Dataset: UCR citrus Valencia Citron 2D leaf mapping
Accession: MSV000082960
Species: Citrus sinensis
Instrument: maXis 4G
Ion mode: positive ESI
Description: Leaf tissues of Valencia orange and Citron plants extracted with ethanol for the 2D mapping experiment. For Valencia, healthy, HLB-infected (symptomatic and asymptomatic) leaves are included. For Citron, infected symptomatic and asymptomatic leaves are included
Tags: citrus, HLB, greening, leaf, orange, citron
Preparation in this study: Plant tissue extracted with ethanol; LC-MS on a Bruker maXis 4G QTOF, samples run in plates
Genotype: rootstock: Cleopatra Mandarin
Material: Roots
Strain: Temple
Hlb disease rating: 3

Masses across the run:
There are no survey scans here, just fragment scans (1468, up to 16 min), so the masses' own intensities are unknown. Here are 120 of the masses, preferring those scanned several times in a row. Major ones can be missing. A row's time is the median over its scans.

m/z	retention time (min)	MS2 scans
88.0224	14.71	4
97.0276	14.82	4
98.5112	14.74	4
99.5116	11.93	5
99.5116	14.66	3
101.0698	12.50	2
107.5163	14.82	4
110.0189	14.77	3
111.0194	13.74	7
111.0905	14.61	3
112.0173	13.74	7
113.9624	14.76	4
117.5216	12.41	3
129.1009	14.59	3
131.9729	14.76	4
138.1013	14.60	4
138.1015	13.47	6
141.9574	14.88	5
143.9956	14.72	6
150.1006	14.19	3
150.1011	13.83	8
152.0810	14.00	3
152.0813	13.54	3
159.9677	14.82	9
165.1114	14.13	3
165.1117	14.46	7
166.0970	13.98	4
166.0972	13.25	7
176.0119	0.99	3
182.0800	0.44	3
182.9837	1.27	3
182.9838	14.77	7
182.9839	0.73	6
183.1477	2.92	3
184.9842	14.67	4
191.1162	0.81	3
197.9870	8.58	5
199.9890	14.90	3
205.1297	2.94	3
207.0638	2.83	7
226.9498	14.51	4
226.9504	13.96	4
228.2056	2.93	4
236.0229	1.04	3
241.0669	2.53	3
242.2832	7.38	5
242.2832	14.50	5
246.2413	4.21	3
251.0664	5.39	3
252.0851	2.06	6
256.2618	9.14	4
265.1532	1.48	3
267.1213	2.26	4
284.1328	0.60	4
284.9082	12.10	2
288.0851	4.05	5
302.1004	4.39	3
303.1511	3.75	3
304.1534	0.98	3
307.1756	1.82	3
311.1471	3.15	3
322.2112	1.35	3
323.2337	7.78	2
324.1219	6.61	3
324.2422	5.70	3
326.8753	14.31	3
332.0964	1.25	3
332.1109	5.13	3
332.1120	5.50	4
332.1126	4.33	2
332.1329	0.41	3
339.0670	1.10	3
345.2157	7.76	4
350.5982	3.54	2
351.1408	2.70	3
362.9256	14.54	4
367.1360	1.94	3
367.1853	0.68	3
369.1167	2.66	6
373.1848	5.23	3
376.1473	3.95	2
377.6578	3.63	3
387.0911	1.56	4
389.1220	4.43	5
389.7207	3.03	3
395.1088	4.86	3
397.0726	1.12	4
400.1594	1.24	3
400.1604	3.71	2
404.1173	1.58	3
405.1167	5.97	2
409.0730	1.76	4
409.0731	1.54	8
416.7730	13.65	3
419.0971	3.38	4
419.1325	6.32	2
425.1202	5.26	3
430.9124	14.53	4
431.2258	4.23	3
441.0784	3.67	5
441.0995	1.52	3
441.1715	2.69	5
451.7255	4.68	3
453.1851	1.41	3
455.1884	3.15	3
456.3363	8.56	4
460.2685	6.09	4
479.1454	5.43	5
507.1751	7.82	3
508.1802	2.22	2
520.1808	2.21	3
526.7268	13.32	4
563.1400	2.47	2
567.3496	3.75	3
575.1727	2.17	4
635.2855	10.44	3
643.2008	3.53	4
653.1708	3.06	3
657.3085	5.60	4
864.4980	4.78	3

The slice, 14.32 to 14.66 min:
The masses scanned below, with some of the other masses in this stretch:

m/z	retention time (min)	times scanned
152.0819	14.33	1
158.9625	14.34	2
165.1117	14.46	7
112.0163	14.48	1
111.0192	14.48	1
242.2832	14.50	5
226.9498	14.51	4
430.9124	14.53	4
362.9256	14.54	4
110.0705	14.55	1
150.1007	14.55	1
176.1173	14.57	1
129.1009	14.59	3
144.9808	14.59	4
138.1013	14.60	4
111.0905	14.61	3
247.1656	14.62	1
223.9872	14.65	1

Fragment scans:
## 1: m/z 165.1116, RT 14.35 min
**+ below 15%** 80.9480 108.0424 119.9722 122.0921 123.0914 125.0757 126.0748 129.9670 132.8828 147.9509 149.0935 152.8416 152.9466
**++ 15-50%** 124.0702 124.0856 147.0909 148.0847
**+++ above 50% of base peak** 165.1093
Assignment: Losses from the precursor: NH3 to 148.0847. Low-mass fragments fit 123.0914 C7H11N2+. No confident formula. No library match.

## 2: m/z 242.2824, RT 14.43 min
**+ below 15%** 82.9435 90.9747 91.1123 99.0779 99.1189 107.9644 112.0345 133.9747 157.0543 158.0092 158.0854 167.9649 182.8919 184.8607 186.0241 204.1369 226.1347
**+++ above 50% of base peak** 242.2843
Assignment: Ion formula probably C16H36N+. A better scan would help confirm this.

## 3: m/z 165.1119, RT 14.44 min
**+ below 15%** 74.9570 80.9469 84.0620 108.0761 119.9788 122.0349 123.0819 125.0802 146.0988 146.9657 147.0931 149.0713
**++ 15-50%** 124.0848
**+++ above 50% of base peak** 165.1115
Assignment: Ion formula probably C8H13N4+. A better scan would help confirm this.

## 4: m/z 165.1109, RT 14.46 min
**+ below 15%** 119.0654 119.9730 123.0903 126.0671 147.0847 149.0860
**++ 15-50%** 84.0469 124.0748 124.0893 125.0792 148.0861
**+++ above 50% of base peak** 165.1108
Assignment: Ion formula probably C6H14N4Na+. The call may need more than this one scan.

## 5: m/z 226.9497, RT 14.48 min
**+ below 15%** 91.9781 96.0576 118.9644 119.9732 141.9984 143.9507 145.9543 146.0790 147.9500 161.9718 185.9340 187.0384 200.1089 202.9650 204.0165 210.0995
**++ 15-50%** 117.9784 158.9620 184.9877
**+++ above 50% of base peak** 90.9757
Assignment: Reads as salt cluster ion. A better scan would help confirm this. Confidence 0.78.

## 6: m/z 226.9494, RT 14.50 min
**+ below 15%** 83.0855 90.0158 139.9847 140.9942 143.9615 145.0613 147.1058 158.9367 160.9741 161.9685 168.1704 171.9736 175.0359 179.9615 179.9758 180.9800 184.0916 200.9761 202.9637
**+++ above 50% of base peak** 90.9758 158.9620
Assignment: Reads as salt cluster ion. Confidence 0.80.

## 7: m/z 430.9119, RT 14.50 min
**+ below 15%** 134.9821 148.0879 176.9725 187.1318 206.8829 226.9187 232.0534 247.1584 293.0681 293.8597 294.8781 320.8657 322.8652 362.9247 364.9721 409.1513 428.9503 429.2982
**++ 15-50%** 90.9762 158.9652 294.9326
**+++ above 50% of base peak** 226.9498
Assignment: Reads as salt cluster ion. Confidence 0.80.

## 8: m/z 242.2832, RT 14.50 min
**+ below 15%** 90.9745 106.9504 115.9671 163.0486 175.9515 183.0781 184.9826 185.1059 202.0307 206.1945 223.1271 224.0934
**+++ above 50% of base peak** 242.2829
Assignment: Ion formula probably C16H36N+. A better scan would help confirm this.

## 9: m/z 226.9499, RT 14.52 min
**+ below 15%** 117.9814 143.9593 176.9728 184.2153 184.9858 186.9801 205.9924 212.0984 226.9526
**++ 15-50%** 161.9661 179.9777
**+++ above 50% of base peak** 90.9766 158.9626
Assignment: Reads as salt cluster ion. Confidence 0.80.

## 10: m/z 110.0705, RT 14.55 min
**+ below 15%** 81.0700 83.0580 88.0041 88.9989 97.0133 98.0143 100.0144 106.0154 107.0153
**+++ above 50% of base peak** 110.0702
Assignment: Ion formula probably C5H8N3+. A better scan would help confirm this.

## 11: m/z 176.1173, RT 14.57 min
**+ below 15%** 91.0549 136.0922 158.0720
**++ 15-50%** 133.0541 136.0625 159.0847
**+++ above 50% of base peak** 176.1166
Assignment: Ion formula probably C10H14N3+. A better scan would help confirm this.

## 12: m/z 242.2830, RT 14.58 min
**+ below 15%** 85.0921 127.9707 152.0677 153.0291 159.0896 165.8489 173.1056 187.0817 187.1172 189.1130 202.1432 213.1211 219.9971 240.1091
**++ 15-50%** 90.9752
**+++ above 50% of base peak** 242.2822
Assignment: Composition C16H36N+; not identified further. A better scan would help confirm this.

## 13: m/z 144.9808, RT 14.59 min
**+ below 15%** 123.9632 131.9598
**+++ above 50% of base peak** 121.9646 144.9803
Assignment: Reads as inorganic or metal-containing ion. A better scan would help confirm this. Confidence 0.77.

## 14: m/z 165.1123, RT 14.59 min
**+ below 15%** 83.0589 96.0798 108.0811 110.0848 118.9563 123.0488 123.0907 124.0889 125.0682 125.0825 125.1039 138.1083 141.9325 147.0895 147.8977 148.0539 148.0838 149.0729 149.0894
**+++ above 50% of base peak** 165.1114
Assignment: Composition C8H13N4+; not identified further. A better scan would help confirm this.

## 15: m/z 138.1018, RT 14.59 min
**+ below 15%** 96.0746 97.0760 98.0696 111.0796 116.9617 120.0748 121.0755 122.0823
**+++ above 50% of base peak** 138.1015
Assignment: Ion formula probably C7H12N3+. Confidence 0.85.
Peak assignments:
- 138.1015: C7H12N3+ precursor
- 121.0755: C7H9N2+
- 98.0696: C4H8N3+
- 97.0760: C5H9N2+

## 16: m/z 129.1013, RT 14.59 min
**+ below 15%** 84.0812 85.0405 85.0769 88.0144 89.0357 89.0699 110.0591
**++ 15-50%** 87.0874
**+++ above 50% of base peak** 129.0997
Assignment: Low-mass fragments fit 89.0699 C3H9N2O+, 84.0812 C5H10N+. Possible markers: 84.0812 (lysine or pipecolate immonium). No confident formula. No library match.

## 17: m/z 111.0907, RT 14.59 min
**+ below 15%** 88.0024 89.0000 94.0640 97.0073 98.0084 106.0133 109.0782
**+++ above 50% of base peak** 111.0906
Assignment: Ion formula probably C6H11N2+. A better scan would help confirm this.

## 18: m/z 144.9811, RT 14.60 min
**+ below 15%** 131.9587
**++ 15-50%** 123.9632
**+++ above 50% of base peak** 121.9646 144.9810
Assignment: Reads as inorganic or metal-containing ion. Confidence 0.80.

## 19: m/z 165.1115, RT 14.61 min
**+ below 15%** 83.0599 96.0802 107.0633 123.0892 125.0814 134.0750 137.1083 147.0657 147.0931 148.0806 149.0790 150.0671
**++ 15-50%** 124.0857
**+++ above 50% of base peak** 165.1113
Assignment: Ion formula probably C6H14N4Na+. The call may need more than this one scan.

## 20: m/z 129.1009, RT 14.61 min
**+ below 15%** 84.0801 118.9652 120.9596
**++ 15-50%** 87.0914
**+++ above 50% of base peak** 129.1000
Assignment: Ion formula probably C6H13N2O+. Confidence 0.78.
Peak assignments:
- 129.1000: C6H13N2O+ precursor
- 87.0914: C4H11N2+
- 84.0801: C5H10N+

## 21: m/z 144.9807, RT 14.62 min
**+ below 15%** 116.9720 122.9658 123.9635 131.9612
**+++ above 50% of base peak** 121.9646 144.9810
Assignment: Reads as inorganic or metal-containing ion. Confidence 0.80.

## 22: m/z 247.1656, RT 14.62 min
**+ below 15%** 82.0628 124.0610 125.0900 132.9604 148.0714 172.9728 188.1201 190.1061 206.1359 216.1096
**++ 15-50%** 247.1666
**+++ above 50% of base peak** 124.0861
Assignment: Ion formula probably C12H19N6+. A better scan would help confirm this. Confidence 0.73.
Peak assignments:
- 247.1666: C12H19N6+ precursor
- 190.1061: C9H12N5+
- 124.0861: C6H10N3+

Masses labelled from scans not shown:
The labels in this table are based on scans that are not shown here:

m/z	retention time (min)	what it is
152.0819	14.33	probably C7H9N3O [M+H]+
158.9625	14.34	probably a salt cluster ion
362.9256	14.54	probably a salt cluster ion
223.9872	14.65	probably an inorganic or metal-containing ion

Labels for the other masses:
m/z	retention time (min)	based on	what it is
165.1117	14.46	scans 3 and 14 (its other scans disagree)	tentatively C8H13N4+
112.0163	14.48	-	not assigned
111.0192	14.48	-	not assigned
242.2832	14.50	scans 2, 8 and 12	tentatively C16H36N+
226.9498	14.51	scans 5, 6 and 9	probably a salt cluster ion
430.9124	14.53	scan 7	probably a salt cluster ion
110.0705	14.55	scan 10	tentatively C5H8N3+
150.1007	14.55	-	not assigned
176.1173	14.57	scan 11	tentatively C10H14N3+
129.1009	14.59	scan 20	tentatively C6H13N2O+
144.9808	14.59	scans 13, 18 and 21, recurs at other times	probably an inorganic or metal-containing ion (perhaps background, or a peak's tail)
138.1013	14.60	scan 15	tentatively C7H12N3+
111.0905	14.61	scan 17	tentatively C6H11N2+
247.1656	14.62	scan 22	tentatively C12H19N6+